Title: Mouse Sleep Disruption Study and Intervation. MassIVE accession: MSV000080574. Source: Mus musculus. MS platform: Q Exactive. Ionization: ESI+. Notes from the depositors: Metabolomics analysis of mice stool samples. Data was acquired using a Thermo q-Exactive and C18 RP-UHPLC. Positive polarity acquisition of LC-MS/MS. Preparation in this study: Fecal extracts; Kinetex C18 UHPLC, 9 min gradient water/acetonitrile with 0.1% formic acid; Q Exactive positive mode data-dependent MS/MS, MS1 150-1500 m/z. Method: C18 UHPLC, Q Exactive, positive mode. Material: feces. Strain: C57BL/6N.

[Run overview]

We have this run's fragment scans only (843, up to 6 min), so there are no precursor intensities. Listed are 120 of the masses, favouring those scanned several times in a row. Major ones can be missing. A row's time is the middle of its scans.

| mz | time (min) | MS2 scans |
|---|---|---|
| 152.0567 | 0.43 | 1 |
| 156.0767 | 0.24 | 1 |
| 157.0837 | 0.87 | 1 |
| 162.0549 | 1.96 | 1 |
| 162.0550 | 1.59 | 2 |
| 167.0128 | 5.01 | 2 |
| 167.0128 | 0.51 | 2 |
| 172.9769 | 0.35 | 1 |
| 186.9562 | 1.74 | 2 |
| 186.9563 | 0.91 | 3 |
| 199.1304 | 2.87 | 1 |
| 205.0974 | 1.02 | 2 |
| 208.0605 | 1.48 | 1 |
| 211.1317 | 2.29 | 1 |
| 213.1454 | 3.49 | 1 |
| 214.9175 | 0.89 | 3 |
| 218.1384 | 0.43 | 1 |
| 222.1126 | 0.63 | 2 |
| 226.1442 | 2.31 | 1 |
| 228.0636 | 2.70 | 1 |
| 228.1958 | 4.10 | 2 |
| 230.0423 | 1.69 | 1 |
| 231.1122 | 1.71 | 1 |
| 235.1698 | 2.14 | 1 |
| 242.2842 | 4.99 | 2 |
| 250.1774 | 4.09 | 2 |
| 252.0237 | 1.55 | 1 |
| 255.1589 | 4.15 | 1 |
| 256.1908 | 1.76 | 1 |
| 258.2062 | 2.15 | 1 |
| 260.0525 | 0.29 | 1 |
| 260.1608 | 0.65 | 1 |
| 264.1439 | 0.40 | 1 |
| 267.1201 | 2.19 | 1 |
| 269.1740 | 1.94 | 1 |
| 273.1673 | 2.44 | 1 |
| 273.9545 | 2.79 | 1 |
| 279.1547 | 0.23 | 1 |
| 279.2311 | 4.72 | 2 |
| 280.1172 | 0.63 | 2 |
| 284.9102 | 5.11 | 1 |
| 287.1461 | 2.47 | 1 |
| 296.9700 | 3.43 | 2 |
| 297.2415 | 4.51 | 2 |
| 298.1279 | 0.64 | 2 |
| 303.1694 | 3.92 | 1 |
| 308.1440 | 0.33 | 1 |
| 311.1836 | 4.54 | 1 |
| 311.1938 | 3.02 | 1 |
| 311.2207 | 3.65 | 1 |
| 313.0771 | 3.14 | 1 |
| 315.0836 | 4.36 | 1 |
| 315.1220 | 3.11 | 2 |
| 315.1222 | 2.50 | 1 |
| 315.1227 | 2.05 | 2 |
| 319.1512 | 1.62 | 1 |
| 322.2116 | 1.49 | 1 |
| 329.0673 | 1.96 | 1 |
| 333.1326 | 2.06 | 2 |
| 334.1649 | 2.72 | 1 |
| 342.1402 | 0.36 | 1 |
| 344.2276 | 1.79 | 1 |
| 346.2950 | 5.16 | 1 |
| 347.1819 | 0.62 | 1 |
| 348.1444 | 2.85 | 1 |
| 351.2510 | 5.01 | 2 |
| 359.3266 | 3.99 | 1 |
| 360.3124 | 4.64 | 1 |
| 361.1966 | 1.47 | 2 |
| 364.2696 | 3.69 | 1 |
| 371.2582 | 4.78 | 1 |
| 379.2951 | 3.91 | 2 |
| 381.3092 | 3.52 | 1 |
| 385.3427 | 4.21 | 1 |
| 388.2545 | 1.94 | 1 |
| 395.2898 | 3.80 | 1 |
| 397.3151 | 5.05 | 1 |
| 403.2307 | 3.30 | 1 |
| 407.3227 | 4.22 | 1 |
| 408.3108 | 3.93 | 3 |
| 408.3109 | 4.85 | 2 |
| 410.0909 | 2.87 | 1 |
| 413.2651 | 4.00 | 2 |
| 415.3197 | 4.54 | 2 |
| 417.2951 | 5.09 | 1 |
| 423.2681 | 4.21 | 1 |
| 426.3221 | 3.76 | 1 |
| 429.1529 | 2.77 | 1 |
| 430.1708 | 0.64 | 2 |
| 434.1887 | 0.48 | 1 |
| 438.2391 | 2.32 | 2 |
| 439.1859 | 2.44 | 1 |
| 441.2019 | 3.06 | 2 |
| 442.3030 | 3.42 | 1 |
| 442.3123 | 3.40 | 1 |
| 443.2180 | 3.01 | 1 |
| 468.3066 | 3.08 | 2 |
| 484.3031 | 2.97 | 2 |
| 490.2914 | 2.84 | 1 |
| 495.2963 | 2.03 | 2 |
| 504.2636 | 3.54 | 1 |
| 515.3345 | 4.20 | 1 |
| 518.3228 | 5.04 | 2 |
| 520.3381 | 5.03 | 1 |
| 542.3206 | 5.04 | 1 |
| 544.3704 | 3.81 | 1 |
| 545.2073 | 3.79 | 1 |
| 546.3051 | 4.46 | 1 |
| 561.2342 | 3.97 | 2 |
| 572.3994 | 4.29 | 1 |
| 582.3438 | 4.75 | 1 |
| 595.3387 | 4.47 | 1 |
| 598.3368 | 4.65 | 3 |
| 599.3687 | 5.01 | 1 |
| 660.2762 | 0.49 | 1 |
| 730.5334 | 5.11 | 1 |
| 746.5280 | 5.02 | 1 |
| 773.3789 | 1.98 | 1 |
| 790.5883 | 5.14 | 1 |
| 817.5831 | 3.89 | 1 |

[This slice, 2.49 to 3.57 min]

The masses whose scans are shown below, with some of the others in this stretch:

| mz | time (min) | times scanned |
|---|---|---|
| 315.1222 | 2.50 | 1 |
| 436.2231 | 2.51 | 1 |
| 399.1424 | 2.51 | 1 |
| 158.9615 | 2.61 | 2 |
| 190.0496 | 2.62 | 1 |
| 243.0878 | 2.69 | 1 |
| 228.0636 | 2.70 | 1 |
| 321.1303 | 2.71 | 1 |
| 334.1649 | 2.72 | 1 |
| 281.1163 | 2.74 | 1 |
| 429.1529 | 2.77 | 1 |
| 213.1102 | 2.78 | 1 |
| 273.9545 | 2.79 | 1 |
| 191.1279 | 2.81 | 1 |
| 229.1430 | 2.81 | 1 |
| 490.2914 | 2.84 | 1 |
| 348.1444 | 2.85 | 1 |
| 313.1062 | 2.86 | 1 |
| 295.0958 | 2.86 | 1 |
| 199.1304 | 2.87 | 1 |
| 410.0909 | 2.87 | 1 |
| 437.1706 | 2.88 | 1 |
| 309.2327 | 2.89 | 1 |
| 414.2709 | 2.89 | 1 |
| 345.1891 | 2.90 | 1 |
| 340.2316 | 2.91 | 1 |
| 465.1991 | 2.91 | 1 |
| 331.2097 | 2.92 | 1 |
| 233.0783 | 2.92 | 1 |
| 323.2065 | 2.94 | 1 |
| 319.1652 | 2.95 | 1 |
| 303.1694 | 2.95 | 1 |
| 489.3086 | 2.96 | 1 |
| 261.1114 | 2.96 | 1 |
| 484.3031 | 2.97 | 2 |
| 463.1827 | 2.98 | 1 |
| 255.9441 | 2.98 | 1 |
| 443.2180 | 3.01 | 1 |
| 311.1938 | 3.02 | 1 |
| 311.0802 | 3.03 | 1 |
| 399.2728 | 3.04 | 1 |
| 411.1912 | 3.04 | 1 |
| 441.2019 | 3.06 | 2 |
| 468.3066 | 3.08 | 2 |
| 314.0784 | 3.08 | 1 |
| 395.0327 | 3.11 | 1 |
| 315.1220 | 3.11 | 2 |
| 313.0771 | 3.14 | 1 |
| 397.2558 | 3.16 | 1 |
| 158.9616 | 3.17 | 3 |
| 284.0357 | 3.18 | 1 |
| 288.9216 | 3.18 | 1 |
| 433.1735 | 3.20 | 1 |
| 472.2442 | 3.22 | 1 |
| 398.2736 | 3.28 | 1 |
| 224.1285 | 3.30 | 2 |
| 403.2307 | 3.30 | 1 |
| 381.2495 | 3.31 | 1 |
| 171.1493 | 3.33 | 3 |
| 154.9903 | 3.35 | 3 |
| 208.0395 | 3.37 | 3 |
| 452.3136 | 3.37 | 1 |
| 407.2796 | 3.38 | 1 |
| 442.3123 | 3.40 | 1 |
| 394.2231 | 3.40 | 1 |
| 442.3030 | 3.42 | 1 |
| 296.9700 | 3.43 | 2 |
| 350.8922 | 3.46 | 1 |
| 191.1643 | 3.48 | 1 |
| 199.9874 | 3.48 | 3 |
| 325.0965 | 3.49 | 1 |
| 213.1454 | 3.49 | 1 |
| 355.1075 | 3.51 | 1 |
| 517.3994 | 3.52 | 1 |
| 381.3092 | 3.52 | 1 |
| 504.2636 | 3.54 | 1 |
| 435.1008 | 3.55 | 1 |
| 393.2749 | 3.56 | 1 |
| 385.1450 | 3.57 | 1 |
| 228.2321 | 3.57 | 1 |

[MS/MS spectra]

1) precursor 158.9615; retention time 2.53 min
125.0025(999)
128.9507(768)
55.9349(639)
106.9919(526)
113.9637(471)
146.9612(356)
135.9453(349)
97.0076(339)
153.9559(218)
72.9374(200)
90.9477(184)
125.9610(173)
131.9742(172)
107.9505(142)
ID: Likely salt cluster ion. Confidence 0.80.

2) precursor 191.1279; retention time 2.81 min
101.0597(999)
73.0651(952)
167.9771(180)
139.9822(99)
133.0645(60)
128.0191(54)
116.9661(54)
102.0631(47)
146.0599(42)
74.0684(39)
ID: Ion C9H19O4+, likely [M+H]+ of C9H18O4; structure open. Confidence 0.92.
Chance of each structure for C9H18O4 [M+H]+:
  1-(1-methoxypropan-2-yloxy)propan-2-yl acetate, COCC(C)OCC(C)OC(C)=O (35%)
  something else (65%)
Peaks:
  101.0597 C5H9O2+ loss of C4H10O2
  73.0651 C4H9O+ loss of C5H10O3

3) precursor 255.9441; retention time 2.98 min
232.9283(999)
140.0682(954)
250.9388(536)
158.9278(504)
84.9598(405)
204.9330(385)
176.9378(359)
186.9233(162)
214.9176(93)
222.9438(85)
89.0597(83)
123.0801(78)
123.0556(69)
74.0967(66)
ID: Likely inorganic or metal-containing ion. Confidence 0.80.

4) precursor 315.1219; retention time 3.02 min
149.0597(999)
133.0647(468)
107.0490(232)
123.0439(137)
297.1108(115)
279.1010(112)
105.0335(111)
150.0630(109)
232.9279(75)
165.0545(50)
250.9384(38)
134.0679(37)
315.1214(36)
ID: Ion C18H19O5+, likely [M+H]+ of C18H18O5; structure open. Confidence 0.98. Class: Furanoid lignans.
Chance of each structure for C18H18O5 [M+H]+:
  4-Hydroxyenterolactone, O=C1OCC(Cc2cccc(O)c2)C1Cc1ccc(O)c(O)c1 (23%)
  4'-Hydroxyenterolactone, O=C1OCC(Cc2ccc(O)c(O)c2)C1Cc1cccc(O)c1 (20%)
  5-Hydroxyenterolactone, O=C1OCC(Cc2cccc(O)c2)C1Cc1cc(O)cc(O)c1 (6%)
  2'-Hydroxyenterolactone, O=C1OCC(Cc2cccc(O)c2O)C1Cc1cccc(O)c1 (5%)
  something else (46%)
Peaks:
  315.1214 C18H19O5+ precursor
  297.1108 C18H17O4+ loss of H2O
  279.1010 C18H15O3+ loss of 2 H2O
  165.0545 C9H9O3+ loss of C9H10O2
  149.0597 C9H9O2+ loss of C9H10O3
  133.0647 C9H9O+ loss of C9H10O4
  123.0439 C7H7O2+ loss of C11H12O3
  107.0490 C7H7O+
  105.0335 C7H5O+

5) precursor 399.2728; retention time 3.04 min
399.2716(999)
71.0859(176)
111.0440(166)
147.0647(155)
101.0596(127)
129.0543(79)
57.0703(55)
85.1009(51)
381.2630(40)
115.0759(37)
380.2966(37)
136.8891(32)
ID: Best formula C22H38O6 as [M+H]+; not identified further.
Peaks:
  399.2716 C22H39O6+ precursor
  381.2630 C22H37O5+ loss of H2O
  147.0647 C6H11O4+
  129.0543 C6H9O3+
  115.0759 C6H11O2+
  111.0440 C6H7O2+
  101.0596 C5H9O2+
  85.1009 C6H13+
  71.0859 C5H11+
  57.0703 C4H9+

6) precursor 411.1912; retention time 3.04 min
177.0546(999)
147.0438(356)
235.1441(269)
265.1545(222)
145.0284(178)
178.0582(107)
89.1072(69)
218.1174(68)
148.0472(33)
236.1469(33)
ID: [M+H]+ of C23H26N2O5, probably COc1cc(C=CC(=O)NCCCCNC(=O)C=Cc2ccc(O)cc2)ccc1O. Confidence 0.71. Class: Cinnamic acids and derivatives.
Chance of each structure for C23H26N2O5 [M+H]+:
  COc1cc(C=CC(=O)NCCCCNC(=O)C=Cc2ccc(O)cc2)ccc1O (71%)
  Coumaroyl feruloylputrescine, COc1cc(C=CC(=O)N(CCCCN)C(=O)C=Cc2ccc(O)cc2)ccc1O (4%)
  something else (25%)
Peaks:
  265.1545 C14H21N2O3+ loss of C9H6O2
  235.1441 C13H19N2O2+ loss of C10H8O3
  218.1174 C13H16NO2+ loss of C10H11NO3
  177.0546 C10H9O3+ feruloyl acylium
  147.0438 C9H7O2+ coumaroyl acylium
  145.0284 C9H5O2+
  89.1072 C4H13N2+

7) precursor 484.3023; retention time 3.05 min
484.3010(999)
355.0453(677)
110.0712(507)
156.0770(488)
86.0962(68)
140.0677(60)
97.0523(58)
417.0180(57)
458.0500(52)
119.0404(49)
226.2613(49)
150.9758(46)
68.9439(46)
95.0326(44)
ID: Ion C24H42N3O7+, likely [M+H]+ of C24H41N3O7; structure open. Confidence 0.77. Class: Carboxylic acids and derivatives. This scan alone may not settle the call.
Peaks:
  484.3010 C24H42N3O7+ precursor
  156.0770 C6H10N3O2+
  110.0712 C5H8N3+
  86.0962 C5H12N+

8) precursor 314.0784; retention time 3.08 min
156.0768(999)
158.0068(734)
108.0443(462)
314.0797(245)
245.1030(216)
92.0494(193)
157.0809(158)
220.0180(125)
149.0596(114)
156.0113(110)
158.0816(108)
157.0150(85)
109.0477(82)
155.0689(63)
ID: By mass alone: 158.0816 C7H12NO3+, 92.0494 C6H6N+.

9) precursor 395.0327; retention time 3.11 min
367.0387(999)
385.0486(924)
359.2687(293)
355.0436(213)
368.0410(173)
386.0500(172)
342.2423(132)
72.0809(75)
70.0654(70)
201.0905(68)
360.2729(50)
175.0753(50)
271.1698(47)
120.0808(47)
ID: Losses from the precursor: CO to 367.0387. By mass alone: 72.0809 C4H10N+, 70.0654 C4H8N+.

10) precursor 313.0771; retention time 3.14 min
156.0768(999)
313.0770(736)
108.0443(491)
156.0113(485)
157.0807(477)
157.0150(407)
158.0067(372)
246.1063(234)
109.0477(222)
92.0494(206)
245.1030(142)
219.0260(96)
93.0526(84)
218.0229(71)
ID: By mass alone: 92.0494 C6H6N+.

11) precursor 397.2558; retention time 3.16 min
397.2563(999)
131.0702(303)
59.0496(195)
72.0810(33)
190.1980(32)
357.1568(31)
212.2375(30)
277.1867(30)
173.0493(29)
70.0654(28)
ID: Ion C20H38NaO6+, likely [M+Na]+ of C20H38O6; structure open. Another ion of the same compound would help confirm this. Confidence 0.79.
Peaks:
  397.2563 C20H38NaO6+ precursor
  131.0702 C6H11O3+
  59.0496 C3H7O+

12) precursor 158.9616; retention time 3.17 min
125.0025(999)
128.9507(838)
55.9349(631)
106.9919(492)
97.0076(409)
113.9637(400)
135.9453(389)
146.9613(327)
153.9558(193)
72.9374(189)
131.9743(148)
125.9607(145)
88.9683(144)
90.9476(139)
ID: Likely salt cluster ion. Confidence 0.80.

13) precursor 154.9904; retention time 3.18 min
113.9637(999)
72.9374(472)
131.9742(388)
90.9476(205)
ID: Likely inorganic or metal-containing ion. Confidence 0.80.

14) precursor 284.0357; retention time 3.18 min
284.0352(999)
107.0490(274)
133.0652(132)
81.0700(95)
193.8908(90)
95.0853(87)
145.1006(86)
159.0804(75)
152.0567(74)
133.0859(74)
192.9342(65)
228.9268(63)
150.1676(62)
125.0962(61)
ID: By mass alone: 81.0700 C6H9+.

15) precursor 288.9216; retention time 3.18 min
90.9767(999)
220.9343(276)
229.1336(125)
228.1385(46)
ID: Likely inorganic or metal-containing ion. Confidence 0.80.

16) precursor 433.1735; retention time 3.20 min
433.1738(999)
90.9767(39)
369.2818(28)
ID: Tentative composition C23H26N2NaO5+. This scan alone may not settle the call.

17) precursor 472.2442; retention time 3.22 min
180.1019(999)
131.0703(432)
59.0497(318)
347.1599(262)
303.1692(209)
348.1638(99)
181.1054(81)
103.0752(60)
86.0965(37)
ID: By mass alone: 59.0497 C3H7O+. Candidate ion formulas, none certain: C25H34N3O6+, score 0.26.

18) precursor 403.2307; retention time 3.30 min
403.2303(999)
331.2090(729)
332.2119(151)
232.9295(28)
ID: Ion C18H36NaO8+, likely [M+Na]+ of C18H36O8; structure open. This scan alone may not settle the call. Confidence 0.90.
Chance of each structure for C18H36O8 [M+Na]+:
  CCC(C)COCCOCCOCCOCCOCCOCCC(=O)O (27%)
  CCCCCOCCOCCOCCOCCOCCOCCC(=O)O (24%)
  something else (49%)
Peaks:
  403.2303 C18H36NaO8+ precursor
  331.2090 C15H32NaO6+ loss of C3H4O2

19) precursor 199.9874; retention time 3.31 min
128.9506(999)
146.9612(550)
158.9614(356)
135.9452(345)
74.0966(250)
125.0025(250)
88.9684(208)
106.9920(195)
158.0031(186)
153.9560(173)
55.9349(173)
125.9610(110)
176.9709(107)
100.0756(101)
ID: Likely inorganic or metal-containing ion. Confidence 0.80.

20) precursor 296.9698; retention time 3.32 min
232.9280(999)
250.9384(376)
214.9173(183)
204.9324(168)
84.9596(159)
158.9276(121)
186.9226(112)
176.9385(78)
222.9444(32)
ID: Likely inorganic or metal-containing ion. Confidence 0.80.

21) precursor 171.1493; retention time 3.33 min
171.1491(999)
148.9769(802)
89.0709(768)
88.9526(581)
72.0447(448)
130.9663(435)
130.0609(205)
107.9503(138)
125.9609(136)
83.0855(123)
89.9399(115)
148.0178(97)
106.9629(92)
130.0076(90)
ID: Ion C9H19N2O+, likely [M+H]+ of C9H18N2O; structure open. Much of the strong signal is not assigned to this ion.

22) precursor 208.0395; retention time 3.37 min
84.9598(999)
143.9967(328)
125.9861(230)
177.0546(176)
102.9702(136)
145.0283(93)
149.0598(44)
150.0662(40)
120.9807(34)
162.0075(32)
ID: Likely calcium adduct ion: CaC7H10N3O2+. Confidence 0.80.

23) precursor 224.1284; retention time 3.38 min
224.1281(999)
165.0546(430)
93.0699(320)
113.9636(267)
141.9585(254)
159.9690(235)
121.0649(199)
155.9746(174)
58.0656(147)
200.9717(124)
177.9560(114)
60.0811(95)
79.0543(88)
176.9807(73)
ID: Ion formula C12H18NO3+; adduct and structure open.

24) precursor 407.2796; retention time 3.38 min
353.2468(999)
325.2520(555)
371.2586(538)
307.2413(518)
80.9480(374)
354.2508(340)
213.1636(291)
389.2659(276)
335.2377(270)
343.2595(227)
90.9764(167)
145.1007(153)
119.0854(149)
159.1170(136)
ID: Ion C24H39O5+, likely [M+H]+ of C24H38O5; structure open. Confidence 0.94. Class: Steroids and steroid derivatives.
Chance of each structure for C24H38O5 [M+H]+:
  3-alpha-7-beta-12-keto, CC(CCC(=O)O)C1CCC2C3C(O)CC4CC(O)CCC4(C)C3CC(=O)C12C (13%)
  CC(CCC(=O)O)C1CCC2C3CCC4CC(O)CCC4(C)C3C(O)C(=O)C12C (11%)
  3alpha,9alpha-Dihydroxy-11-oxo-5beta-cholan-24-oic Acid, CC(CCC(=O)O)C1CCC2C3CCC4CC(O)CCC4(C)C3(O)C(=O)CC12C (5%)
  CC(CCC(=O)O)C1CC(=O)C2C3CCC4CC(O)CCC4(C)C3CC(O)C12C (3%)
  something else (68%)
Peaks:
  371.2586 C24H35O3+ loss of 2 H2O
  353.2468 C24H33O2+ loss of 3 H2O
  335.2377 C24H31O+
  325.2520 C23H33O+
  307.2413 C23H31+
  213.1636 C16H21+ loss of C8H18O5
  159.1170 C12H15+
  145.1007 C11H13+
  119.0854 C9H11+

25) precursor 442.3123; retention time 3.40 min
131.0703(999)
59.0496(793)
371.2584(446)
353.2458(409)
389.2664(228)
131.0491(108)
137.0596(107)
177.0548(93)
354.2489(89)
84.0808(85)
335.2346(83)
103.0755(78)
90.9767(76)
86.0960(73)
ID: By mass alone: 103.0755 C5H11O2+, 86.0960 C5H12N+, 84.0808 C5H10N+, 59.0496 C3H7O+.

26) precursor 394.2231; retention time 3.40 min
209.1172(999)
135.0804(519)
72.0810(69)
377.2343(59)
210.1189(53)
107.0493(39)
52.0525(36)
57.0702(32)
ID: Bisphenol A bis(2,3-dihydroxypropyl) ether, CC(C)(c1ccc(OCC(O)CO)cc1)c1ccc(OCC(O)CO)cc1; C21H28O6, [M+NH4]+. No standard was run. Confidence 0.92. Class: Benzene and substituted derivatives.
Chance of each structure for C21H28O6 [M+NH4]+:
  Bisphenol A bis(2,3-dihydroxypropyl) ether, CC(C)(c1ccc(OCC(O)CO)cc1)c1ccc(OCC(O)CO)cc1 (92%)
  something else (8%)
Peaks:
  209.1172 C12H17O3+ loss of C9H15NO3
  135.0804 C9H11O+

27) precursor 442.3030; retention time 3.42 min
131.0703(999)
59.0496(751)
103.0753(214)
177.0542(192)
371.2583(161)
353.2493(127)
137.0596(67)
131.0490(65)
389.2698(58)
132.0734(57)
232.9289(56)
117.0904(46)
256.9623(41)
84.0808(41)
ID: Tentative composition C20H44NO9+. Confidence 0.50.
Peaks:
  177.0542 C10H9O3+
  137.0596 C8H9O2+
  131.0703 C6H11O3+
  131.0490 C9H7O+
  117.0904 C6H13O2+
  103.0753 C5H11O2+
  59.0496 C3H7O+

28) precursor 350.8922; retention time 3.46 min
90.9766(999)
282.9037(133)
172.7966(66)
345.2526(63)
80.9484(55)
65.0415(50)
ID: Likely inorganic or metal-containing ion. Confidence 0.80.

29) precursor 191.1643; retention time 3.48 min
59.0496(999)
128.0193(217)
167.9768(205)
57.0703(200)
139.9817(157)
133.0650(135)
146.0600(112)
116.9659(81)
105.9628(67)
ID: Ion C10H23O3+, likely [M+H]+ of C10H22O3; structure open. Confidence 0.98. Class: Organooxygen compounds.
Chance of each structure for C10H22O3 [M+H]+:
  1-(1-butoxypropan-2-yloxy)propan-2-ol, CCCCOCC(C)OCC(C)O (21%)
  3-(3-butoxypropoxy)propan-1-ol, CCCCOCCCOCCCO (in silico) (5%)
  2-(2-butoxypropoxy)propan-1-ol, CCCCOC(C)COC(C)CO (4%)
  something else (70%)
Peaks:
  59.0496 C3H7O+ loss of C7H16O2
  57.0703 C4H9+ loss of C6H14O3

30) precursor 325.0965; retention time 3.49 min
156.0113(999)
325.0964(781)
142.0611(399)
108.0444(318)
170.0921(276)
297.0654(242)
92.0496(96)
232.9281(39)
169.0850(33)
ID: Ion C13H17N4O4S+, likely [M+H]+ of C13H16N4O4S; structure open. Confidence 1.00. Class: Benzene and substituted derivatives.
Chance of each structure for C13H16N4O4S [M+H]+:
  CCOc1nc(NS(=O)(=O)c2ccc(N)cc2)cc(OC)n1 (in silico) (9%)
  CCOc1cc(NS(=O)(=O)c2ccc(N)cc2)nc(OC)n1 (in silico) (5%)
  CCOc1cc(OC)nc(NS(=O)(=O)c2ccc(N)cc2)n1 (in silico) (3%)
  something else (83%)
Peaks:
  325.0964 C13H17N4O4S+ precursor
  297.0654 C11H13N4O4S+ loss of C2H4
  170.0921 C7H12N3O2+ loss of C6H5NO2S
  156.0113 C6H6NO2S+ loss of C7H11N3O2
  142.0611 C5H8N3O2+ loss of C8H9NO2S
  108.0444 C6H6NO+
  92.0496 C6H6N+

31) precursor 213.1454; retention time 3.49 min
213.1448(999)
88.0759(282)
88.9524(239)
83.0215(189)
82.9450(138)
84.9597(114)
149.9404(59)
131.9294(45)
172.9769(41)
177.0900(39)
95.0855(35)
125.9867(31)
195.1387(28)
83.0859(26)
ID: Elutes with scan 29, and together they fit one molecule, C10H22O3, as [M+H]+ there and [M+Na]+ here. So this ion is probably C10H22NaO3+.

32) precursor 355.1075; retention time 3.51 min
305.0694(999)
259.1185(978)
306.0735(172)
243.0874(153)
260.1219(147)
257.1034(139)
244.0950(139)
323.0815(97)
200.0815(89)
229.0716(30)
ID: Ion C14H19N4O5S+, likely [M+H]+ of C14H18N4O5S; structure open. Confidence 0.96.
Peaks:
  323.0815 C13H15N4O4S+ loss of CH4O
  305.0694 C13H13N4O3S+
  259.1185 C13H15N4O2+ loss of CH4O3S
  257.1034 C13H13N4O2+
  244.0950 C12H12N4O2+•
  243.0874 C12H11N4O2+
  200.0815 C11H10N3O+ loss of C3H9NO4S

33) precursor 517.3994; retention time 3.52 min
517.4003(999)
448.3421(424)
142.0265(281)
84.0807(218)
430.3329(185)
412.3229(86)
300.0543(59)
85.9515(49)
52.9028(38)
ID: Tentative composition C31H53N2O4+. Confidence 0.61.
Chance of each structure for C31H52N2O4 [M+H]+:
  CCCCCCCCCCCCCCCC(=O)NC(CN1CCCC1)C(O)c1ccc2c(c1)OCCO2 (34%)
  something else (66%)
Peaks:
  517.4003 C31H53N2O4+ precursor
  448.3421 C27H46NO4+ loss of C4H7N
  430.3329 C27H44NO3+ loss of C4H9NO
  412.3229 C27H42NO2+ loss of C4H11NO2
  142.0265 C6H6O4+•
  84.0807 C5H10N+

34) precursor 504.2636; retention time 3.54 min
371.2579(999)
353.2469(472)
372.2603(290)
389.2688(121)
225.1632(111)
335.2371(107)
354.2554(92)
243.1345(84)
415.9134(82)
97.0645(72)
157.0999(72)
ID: Tentative composition C24H42NO8S+. This scan alone may not settle the call.

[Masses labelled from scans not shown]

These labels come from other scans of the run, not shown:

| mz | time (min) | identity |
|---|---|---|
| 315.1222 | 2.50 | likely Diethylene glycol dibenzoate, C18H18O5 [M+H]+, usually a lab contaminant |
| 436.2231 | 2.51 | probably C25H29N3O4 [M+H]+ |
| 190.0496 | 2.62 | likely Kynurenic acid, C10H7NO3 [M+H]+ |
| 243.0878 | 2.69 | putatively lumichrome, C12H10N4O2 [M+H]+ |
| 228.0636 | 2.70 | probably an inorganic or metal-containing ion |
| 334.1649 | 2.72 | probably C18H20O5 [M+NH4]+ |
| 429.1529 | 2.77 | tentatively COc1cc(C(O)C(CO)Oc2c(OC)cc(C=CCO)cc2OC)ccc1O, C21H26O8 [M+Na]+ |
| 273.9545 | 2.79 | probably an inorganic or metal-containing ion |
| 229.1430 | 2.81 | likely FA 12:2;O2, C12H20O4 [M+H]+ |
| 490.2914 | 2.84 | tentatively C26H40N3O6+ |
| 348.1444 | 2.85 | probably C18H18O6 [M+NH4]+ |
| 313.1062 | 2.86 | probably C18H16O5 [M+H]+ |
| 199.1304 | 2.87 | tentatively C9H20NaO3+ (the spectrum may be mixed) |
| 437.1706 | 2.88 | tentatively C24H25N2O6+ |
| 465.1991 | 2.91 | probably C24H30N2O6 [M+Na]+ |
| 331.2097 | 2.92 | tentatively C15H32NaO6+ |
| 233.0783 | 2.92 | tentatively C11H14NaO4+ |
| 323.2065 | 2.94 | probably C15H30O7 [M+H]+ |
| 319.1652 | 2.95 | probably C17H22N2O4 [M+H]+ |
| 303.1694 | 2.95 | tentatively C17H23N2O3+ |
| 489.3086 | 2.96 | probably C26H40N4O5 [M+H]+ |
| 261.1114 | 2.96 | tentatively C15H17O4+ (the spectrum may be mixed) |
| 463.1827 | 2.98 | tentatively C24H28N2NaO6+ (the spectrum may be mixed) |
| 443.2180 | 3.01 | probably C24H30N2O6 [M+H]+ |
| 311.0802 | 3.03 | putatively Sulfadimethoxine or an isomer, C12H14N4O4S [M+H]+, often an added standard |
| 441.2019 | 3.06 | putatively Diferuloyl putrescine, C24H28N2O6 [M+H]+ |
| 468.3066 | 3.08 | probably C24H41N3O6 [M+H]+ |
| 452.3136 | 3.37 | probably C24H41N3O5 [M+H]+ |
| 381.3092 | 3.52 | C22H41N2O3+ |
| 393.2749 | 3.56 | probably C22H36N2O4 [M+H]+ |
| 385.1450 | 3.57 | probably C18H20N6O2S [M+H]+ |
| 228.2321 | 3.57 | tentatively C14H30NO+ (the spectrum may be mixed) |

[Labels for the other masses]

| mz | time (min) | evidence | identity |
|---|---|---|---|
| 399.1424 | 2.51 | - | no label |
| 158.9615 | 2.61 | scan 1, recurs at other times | probably a salt cluster ion (perhaps background, or a peak's tail) |
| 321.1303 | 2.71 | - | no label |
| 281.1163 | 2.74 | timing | probably [M+H-2H2O]+ of the molecule that gives 334.1649 (C18H20O5) |
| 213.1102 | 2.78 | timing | probably [M+Na]+ of the molecule that gives 191.1279 (C9H18O4) |
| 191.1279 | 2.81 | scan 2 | probably C9H18O4 [M+H]+ |
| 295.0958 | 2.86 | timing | probably [M+H-H2O]+ of the molecule that gives 313.1062 (C18H16O5) |
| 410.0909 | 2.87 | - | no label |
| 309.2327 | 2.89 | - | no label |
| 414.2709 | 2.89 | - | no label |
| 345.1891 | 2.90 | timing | probably [M+Na]+ of the molecule that gives 323.2065 (C15H30O7) |
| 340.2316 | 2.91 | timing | probably [M+NH4]+ of the molecule that gives 323.2065 (C15H30O7) |
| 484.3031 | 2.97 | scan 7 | probably C24H41N3O7 [M+H]+ |
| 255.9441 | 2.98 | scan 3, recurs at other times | probably an inorganic or metal-containing ion (perhaps background, or a peak's tail) |
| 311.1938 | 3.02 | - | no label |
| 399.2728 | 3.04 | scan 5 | probably C22H38O6 [M+H]+ |
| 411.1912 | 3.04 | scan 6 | likely COc1cc(C=CC(=O)NCCCCNC(=O)C=Cc2ccc(O)cc2)ccc1O, C23H26N2O5 [M+H]+ |
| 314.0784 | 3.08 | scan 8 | no label |
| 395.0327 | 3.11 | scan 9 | no label |
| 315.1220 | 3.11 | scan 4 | probably C18H18O5 [M+H]+ |
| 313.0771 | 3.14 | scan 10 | no label |
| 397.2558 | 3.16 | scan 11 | probably C20H38O6 [M+Na]+ |
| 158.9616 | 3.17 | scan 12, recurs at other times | probably a salt cluster ion (perhaps background, or a peak's tail) |
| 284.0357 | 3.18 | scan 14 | no label |
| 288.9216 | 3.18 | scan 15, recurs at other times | probably an inorganic or metal-containing ion (perhaps background, or a peak's tail) |
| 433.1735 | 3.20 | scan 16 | tentatively C23H26N2NaO5+ |
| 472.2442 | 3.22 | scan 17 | no label |
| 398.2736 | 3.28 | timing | probably [M+NH4]+ of the molecule that gives 403.2307 (C18H36O8) |
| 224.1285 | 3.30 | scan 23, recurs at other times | probably C12H18NO3+ (perhaps background, or a peak's tail) |
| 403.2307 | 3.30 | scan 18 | probably C18H36O8 [M+Na]+ |
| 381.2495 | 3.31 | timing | probably [M+H]+ of the molecule that gives 403.2307 (C18H36O8) |
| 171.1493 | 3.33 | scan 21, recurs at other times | probably C9H18N2O [M+H]+ (the spectrum may be mixed) (perhaps background, or a peak's tail) |
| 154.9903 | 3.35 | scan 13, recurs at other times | probably an inorganic or metal-containing ion (perhaps background, or a peak's tail) |
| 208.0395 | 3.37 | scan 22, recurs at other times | probably a calcium adduct ion (perhaps background, or a peak's tail) |
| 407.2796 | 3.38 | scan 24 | probably C24H38O5 [M+H]+ |
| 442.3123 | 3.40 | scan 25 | no label |
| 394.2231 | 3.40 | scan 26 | Bisphenol A bis(2,3-dihydroxypropyl) ether, C21H28O6 [M+NH4]+, usually a lab contaminant |
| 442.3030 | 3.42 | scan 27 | tentatively C20H44NO9+ |
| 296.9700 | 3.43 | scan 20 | probably an inorganic or metal-containing ion |
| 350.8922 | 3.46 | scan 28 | probably an inorganic or metal-containing ion |
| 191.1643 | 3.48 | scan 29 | probably C10H22O3 [M+H]+ |
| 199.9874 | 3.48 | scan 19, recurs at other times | probably an inorganic or metal-containing ion (perhaps background, or a peak's tail) |
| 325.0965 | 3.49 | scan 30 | probably C13H16N4O4S [M+H]+ |
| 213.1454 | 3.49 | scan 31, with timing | probably [M+Na]+ of the molecule that gives 191.1643 (C10H22O3) |
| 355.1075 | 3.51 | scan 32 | probably C14H18N4O5S [M+H]+ |
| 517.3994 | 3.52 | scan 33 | tentatively C31H53N2O4+ |
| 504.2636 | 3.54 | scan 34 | tentatively C24H42NO8S+ |
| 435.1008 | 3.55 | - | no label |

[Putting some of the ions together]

- At 2.72 min, 2 masses probably come from one molecule, C18H20O5: 334.1649 [M+NH4]+ and 281.1163 [M+H-2H2O]+.
- At 2.81 min, 2 masses probably come from one molecule, C9H18O4: 191.1279 [M+H]+ and 213.1102 [M+Na]+.
- At 2.86 min, 2 masses probably come from one molecule, C18H16O5: 313.1062 [M+H]+ and 295.0958 [M+H-H2O]+.
- At 2.94 min, 3 masses probably come from one molecule, C15H30O7: 323.2065 [M+H]+, 345.1891 [M+Na]+ and 340.2316 [M+NH4]+.
- At 3.30 min, 3 masses probably come from one molecule, C18H36O8: 403.2307 [M+Na]+, 381.2495 [M+H]+ and 398.2736 [M+NH4]+.
- At 3.48 min, 2 masses probably come from one molecule, C10H22O3: 191.1643 [M+H]+ and 213.1454 [M+Na]+.